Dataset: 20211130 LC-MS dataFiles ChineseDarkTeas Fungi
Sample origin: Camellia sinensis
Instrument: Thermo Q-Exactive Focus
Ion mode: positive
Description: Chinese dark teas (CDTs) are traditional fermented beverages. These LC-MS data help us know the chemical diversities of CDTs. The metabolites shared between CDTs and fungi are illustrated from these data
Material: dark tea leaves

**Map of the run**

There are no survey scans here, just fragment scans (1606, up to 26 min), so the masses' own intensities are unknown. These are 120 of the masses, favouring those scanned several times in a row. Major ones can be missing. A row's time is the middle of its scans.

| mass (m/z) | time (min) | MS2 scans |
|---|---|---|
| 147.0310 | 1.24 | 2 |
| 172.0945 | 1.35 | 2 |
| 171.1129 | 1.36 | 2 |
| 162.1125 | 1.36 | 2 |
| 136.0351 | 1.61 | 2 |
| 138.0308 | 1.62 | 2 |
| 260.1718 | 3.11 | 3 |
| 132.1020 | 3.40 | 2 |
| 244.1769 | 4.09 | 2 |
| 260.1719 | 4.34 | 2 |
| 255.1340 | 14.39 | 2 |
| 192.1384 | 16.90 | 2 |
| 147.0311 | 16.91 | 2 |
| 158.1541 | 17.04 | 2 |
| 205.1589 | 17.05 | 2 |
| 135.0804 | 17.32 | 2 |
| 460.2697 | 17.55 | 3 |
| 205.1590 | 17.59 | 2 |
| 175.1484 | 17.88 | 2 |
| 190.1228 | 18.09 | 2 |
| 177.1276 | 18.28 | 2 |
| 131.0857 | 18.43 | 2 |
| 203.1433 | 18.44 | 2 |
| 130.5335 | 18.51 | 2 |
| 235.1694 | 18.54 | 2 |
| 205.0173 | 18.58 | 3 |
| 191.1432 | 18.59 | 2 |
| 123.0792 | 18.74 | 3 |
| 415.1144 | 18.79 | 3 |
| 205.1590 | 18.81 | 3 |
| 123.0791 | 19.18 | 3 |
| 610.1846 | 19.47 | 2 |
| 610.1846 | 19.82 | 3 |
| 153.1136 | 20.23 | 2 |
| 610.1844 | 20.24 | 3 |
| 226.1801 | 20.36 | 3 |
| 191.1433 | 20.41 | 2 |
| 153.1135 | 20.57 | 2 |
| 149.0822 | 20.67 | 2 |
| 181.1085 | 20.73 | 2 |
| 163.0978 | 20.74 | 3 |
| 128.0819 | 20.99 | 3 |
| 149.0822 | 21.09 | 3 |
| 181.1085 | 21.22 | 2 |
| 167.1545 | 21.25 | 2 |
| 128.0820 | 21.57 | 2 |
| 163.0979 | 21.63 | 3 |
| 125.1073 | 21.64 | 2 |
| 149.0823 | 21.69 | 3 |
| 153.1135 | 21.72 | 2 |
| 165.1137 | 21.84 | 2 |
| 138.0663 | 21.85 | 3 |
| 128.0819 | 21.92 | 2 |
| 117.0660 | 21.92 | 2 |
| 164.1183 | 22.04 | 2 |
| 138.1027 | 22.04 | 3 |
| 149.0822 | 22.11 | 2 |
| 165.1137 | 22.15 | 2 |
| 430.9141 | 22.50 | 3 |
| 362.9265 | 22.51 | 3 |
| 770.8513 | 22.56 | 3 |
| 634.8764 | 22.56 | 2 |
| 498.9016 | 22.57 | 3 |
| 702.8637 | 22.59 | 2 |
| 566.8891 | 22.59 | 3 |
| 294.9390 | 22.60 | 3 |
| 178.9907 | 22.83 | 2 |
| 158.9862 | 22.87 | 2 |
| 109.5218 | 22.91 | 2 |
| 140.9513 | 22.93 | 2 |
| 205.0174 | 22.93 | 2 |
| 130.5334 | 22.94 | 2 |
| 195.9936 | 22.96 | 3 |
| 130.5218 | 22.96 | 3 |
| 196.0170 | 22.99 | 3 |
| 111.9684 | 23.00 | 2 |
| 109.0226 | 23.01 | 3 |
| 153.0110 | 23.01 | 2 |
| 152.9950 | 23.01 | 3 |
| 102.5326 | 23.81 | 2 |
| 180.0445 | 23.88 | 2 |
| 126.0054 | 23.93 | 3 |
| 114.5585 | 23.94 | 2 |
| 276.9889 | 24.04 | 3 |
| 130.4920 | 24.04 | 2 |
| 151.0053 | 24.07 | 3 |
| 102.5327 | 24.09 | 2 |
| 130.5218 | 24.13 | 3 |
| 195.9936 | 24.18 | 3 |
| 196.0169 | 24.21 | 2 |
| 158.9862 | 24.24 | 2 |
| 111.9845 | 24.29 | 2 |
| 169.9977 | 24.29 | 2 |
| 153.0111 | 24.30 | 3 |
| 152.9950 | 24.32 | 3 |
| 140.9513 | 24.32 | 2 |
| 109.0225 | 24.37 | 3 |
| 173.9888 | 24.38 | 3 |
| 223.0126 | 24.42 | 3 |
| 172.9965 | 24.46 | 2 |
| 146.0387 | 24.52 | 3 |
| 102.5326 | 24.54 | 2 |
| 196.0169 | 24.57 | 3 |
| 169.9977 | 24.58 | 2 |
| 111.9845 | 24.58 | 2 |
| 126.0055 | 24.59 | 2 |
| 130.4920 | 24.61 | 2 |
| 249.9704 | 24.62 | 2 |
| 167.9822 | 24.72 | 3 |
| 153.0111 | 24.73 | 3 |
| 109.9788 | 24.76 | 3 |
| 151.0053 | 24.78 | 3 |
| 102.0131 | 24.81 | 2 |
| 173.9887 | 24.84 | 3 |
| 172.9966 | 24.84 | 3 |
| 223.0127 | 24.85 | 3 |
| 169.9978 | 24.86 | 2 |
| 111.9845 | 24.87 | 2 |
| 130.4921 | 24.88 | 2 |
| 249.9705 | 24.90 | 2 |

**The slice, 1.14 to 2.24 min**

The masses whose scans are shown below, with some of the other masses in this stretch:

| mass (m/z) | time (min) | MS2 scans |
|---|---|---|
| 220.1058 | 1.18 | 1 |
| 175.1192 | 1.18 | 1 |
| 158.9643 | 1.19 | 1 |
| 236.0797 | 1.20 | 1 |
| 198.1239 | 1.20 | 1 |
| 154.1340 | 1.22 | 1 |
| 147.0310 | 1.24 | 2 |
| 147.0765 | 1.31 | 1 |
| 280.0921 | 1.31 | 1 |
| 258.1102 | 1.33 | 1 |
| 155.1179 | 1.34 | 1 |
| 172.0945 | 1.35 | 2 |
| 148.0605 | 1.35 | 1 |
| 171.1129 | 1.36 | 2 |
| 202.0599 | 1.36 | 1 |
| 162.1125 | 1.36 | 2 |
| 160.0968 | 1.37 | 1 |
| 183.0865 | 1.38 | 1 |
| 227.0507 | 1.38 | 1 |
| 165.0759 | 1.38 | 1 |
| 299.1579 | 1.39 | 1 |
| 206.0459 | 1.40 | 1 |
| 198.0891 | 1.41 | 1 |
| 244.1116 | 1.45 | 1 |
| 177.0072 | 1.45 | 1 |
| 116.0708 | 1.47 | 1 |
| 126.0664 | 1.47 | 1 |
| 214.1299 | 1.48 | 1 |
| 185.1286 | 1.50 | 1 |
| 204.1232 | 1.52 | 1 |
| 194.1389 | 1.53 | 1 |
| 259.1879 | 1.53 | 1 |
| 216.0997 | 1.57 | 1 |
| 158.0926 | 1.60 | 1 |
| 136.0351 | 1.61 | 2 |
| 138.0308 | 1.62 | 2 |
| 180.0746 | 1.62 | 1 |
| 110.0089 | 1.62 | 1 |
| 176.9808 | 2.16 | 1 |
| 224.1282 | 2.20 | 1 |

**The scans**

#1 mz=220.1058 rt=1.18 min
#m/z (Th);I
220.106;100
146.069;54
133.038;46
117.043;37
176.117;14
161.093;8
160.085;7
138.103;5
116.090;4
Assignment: [M+Na]+ of C9H15N3O2; best candidate, uncertain: Hercynine, C[N+](C)(C)C(Cc1cnc[nH]1)C(=O)[O-].
Peak formulas, by exact mass: 117.043: C5H6N2Na+; 133.038: C5H6N2NaO+; 138.103: C7H12N3+; 146.069: C6H9N3Na+; 160.085: C7H11N3Na+; 176.117: C8H15N3Na+; 220.106: precursor
Possible structures for C9H15N3O2 [M+Na]+ (probability): Hercynine, C[N+](C)(C)C(Cc1cnc[nH]1)C(=O)[O-] 57%; not listed 43%

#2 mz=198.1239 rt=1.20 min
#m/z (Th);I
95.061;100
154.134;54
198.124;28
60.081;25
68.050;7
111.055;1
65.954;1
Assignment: Comes out with scan 1, and the two masses fit one molecule, C9H15N3O2, as [M+Na]+ there and [M+H]+ here. That would make the ion C9H16N3O2+.
Peak formulas, by exact mass: 60.081: C3H10N+; 68.050: C4H6N+; 95.061: C5H7N2+; 154.134: C8H16N3+; 198.124: precursor

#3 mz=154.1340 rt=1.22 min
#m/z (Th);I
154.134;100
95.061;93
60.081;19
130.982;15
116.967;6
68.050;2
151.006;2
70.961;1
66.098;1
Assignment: The ion is C8H16N3+. Possibly formed in the source.
Peak formulas, by exact mass: 60.081: C3H10N+; 95.061: C5H7N2+; 154.134: precursor

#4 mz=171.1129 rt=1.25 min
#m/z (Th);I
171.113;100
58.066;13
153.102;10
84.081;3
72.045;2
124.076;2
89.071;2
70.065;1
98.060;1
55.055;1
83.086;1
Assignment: The ion is C8H15N2O2+.
Peak formulas, by exact mass: 55.055: C4H7+; 58.066: C3H8N+; 70.065: C4H8N+; 72.045: C3H6NO+; 83.086: C6H11+; 84.081: C5H10N+; 89.071: C3H9N2O+; 98.060: C5H8NO+; 124.076: C7H10NO+; 153.102: C8H13N2O+; 171.113: precursor

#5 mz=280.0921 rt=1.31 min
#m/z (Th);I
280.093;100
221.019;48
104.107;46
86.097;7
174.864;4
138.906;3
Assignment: Glycero-3-phosphocholine, C[N+](C)(C)CCOP(=O)([O-])OCC(O)CO; C8H20NO6P, [M+Na]+. No standard was run.
Peak formulas, by exact mass: 86.097: C5H12N+; 104.107: C5H14NO+ choline; 221.019: C5H11NaO6P+ from *CCOP(=O)([O-])OCC(O)CO; 280.093: precursor
Possible structures for C8H20NO6P [M+Na]+ (probability): Glycero-3-phosphocholine, C[N+](C)(C)CCOP(=O)([O-])OCC(O)CO 98%; not listed 2%

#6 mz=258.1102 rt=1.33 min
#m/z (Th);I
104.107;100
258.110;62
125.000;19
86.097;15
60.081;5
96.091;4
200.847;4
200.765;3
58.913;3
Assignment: Elutes with scan 5, and the two masses fit one molecule, C8H20NO6P, as [M+Na]+ there and [M+H]+ here. Without that clue: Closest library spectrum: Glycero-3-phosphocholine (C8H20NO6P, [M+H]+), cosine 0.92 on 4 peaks; too weak to name it. Ranked ion formulas (unconfirmed): C8H21NO6P+ 0.58. Under C8H21NO6P+: peaks explained: 125.000 C2H6O4P+, 104.107 C5H14NO+, 86.097 C5H12N+, 60.081 C3H10N+.

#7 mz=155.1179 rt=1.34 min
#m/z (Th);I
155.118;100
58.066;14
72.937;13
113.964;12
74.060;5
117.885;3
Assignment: Likely formula C8H14N2O ([M+H]+, ion C8H15N2O+).

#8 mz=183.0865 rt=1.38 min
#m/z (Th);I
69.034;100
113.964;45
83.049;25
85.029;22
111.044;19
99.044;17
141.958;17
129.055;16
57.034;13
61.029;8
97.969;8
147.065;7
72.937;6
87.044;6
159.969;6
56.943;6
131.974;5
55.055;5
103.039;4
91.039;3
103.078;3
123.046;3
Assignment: Level 3: C6H14O6 | [M+H]+ | Mannitol or isomer | OCC(O)C(O)C(O)C(O)CO.
Peak formulas, by exact mass: 57.034: C3H5O+; 61.029: C2H5O2+; 69.034: C4H5O+; 83.049: C5H7O+; 85.029: C4H5O2+; 87.044: C4H7O2+; 99.044: C5H7O2+; 103.039: C4H7O3+; 111.044: C6H7O2+; 129.055: C6H9O3+; 147.065: C6H11O4+

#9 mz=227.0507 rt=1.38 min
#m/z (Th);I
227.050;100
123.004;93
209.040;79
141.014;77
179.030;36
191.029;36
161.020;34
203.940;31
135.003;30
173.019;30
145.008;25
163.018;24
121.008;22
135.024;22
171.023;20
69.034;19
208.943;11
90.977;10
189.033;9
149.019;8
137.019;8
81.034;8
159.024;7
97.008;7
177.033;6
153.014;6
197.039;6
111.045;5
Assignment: Elutes with scan 8, and the two masses fit one molecule, C6H14O6, as [M+H]+ there and [M+2Na-H]+ here. Going by this scan only: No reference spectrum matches. No formula scored well. Neutral losses: H2O to 209.040, 2 H2O to 191.029, 3 H2O to 173.019. Fragments with one fitting formula: 111.045 C6H7O2+, 81.034 C5H5O+, 69.034 C4H5O+.

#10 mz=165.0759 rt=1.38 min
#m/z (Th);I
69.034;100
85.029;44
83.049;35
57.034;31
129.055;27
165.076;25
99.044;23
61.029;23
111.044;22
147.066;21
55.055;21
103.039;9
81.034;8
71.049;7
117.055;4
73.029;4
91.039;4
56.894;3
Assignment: Elutes with scan 8, and the two masses fit one molecule, C6H14O6, as [M+H]+ there and [M+H-H2O]+ here. So this ion is probably C6H13O5+.
Peak formulas, by exact mass: 55.055: C4H7+; 57.034: C3H5O+; 61.029: C2H5O2+; 69.034: C4H5O+; 71.049: C4H7O+; 81.034: C5H5O+; 83.049: C5H7O+; 85.029: C4H5O2+; 99.044: C5H7O2+; 103.039: C4H7O3+; 111.044: C6H7O2+; 117.055: C5H9O3+; 129.055: C6H9O3+; 147.066: C6H11O4+; 165.076: precursor

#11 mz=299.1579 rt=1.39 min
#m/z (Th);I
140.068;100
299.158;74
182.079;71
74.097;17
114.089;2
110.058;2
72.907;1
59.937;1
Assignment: Tentative composition C12H24N2NaO5+. This ion alone may not settle the call.
Peak formulas, by exact mass: 74.097: C4H12N+; 140.068: C5H11NNaO2+; 182.079: C7H13NNaO3+; 299.158: precursor

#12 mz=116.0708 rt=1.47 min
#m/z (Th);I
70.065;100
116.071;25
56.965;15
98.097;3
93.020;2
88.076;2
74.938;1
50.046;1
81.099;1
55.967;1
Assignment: Proline, O=C(O)C1CCCN1; C5H9NO2, [M+H]+. No standard was run.
Peak formulas, by exact mass: 70.065: C4H8N+ pyrrolinium (proline/pyrrolidine immonium); 116.071: precursor
Possible structures for C5H9NO2 [M+H]+ (probability): Proline, O=C(O)C1CCCN1 92%; not listed 8%

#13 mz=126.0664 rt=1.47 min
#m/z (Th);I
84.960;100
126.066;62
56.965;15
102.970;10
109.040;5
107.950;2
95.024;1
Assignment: Tentative composition C5H8N3O+. The call may need more than this one scan. Some main peaks are unassigned, so the spectrum may be mixed.

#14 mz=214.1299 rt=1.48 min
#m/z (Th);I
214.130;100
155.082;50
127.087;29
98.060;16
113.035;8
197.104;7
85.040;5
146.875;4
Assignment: Likely formula C8H15N5O2 ([M+H]+, ion C8H16N5O2+). Class: Carboxylic acids and derivatives.
Peak formulas, by exact mass: 85.040: C3H5N2O+; 98.060: C5H8NO+; 113.035: C4H5N2O2+; 127.087: C6H11N2O+; 155.082: C7H11N2O2+; 197.104: C8H13N4O2+; 214.130: precursor
Possible structures for C8H15N5O2 [M+H]+ (probability): 2-[3-[(2S)-3,6-dioxopiperazin-2-yl]propyl]guanidine, NC(N)=NCCCC1NC(=O)CNC1=O 46%; not listed 54%

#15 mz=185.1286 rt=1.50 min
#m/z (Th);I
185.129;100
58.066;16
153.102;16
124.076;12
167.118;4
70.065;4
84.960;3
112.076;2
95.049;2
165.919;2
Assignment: The ion is C9H17N2O2+.
Peak formulas, by exact mass: 58.066: C3H8N+; 70.065: C4H8N+; 95.049: C6H7O+; 112.076: C6H10NO+; 124.076: C7H10NO+; 153.102: C8H13N2O+; 167.118: C9H15N2O+; 185.129: precursor

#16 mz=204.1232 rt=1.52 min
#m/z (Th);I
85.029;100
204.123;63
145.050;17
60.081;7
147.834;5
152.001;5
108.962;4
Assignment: The ion is C9H18NO4+.
Peak formulas, by exact mass: 60.081: C3H10N+; 85.029: C4H5O2+; 145.050: C6H9O4+; 204.123: precursor

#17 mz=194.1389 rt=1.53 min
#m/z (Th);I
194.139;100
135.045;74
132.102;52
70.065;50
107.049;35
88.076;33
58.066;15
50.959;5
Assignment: The ion is C8H20NO4+.
Peak formulas, by exact mass: 58.066: C3H8N+; 70.065: C4H8N+; 88.076: C4H10NO+; 132.102: C6H14NO2+; 194.139: precursor

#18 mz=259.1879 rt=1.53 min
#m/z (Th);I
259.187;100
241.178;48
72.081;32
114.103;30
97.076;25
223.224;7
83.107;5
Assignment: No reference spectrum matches. Ranked ion formulas (unconfirmed): C10H23N6O2+ 0.42. Neutral losses: H2O to 241.178. Fragments with one fitting formula: 114.103 C5H12N3+, 97.076 C5H9N2+, 72.081 C4H10N+.

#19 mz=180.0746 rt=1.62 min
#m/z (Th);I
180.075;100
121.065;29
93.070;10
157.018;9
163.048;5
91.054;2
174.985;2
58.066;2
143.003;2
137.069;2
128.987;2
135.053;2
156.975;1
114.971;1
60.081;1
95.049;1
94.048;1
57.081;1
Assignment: The ion is C6H11N3NaO2+. This ion alone may not settle the call.

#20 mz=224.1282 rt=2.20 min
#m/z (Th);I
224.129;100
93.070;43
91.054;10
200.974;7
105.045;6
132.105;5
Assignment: The ion is C12H18NO3+.
Peak formulas, by exact mass: 91.054: C7H7+; 93.070: C7H9+; 224.129: precursor

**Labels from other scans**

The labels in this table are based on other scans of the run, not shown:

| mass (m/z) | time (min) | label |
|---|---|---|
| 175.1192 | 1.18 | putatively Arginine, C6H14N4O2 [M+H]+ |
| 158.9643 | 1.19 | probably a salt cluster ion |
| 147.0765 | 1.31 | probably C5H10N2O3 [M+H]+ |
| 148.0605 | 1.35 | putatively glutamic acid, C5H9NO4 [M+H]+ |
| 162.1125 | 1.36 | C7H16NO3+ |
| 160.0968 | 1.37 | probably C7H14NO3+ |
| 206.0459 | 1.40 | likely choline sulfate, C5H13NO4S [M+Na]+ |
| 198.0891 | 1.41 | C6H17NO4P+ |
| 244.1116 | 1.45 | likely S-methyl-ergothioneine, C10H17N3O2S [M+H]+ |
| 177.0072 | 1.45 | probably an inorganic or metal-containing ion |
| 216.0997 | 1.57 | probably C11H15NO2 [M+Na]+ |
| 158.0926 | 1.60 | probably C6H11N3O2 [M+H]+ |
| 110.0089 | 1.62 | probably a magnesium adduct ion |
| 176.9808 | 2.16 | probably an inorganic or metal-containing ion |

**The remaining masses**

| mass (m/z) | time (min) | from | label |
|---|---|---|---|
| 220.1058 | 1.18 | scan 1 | tentatively Hercynine, C9H15N3O2 [M+Na]+ |
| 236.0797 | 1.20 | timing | probably [M+K]+ of the molecule that gives 220.1058 (tentatively Hercynine) |
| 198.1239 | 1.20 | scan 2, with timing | probably [M+H]+ of the molecule that gives 220.1058 (tentatively Hercynine) |
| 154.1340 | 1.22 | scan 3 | C8H16N3+ |
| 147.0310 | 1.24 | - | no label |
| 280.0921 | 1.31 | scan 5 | Glycero-3-phosphocholine, C8H20NO6P [M+Na]+ |
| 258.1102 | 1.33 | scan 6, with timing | probably [M+H]+ of the molecule that gives 280.0921 (Glycero-3-phosphocholine) |
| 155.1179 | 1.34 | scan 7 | probably C8H14N2O [M+H]+ |
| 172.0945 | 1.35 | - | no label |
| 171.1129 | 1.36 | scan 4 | C8H15N2O2+ |
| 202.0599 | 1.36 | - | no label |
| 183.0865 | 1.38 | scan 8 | tentatively Mannitol or an isomer, C6H14O6 [M+H]+ |
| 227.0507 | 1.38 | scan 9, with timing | probably [M+2Na-H]+ of the molecule that gives 183.0865 (tentatively Mannitol or an isomer) |
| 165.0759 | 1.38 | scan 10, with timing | probably [M+H-H2O]+ of the molecule that gives 183.0865 (tentatively Mannitol or an isomer) |
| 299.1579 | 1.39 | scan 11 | tentatively C12H24N2NaO5+ |
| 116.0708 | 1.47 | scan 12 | Proline, C5H9NO2 [M+H]+ |
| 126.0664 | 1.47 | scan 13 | tentatively C5H8N3O+ (the spectrum may be mixed) |
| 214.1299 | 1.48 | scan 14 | probably C8H15N5O2 [M+H]+ |
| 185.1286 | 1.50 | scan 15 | C9H17N2O2+ |
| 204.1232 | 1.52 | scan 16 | C9H18NO4+ |
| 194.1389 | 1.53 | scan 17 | C8H20NO4+ |
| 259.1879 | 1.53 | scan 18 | no label |
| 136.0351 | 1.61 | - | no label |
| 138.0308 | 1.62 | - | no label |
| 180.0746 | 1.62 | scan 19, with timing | probably [M+Na]+ of the molecule that gives 158.0926 (C6H11N3O2) |
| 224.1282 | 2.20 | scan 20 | C12H18NO3+ |

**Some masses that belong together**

- At 1.18 min, 3 masses probably come from one molecule, tentatively Hercynine (C9H15N3O2): 220.1058 [M+Na]+, 198.1239 [M+H]+ and 236.0797 [M+K]+.
- At 1.31 min, 2 masses probably come from one molecule, Glycero-3-phosphocholine (C8H20NO6P): 280.0921 [M+Na]+ and 258.1102 [M+H]+.
- At 1.38 min, 3 masses probably come from one molecule, tentatively Mannitol or an isomer (C6H14O6): 183.0865 [M+H]+, 165.0759 [M+H-H2O]+ and 227.0507 [M+2Na-H]+.
- At 1.60 min, 2 masses probably come from one molecule, C6H11N3O2: 158.0926 [M+H]+ and 180.0746 [M+Na]+.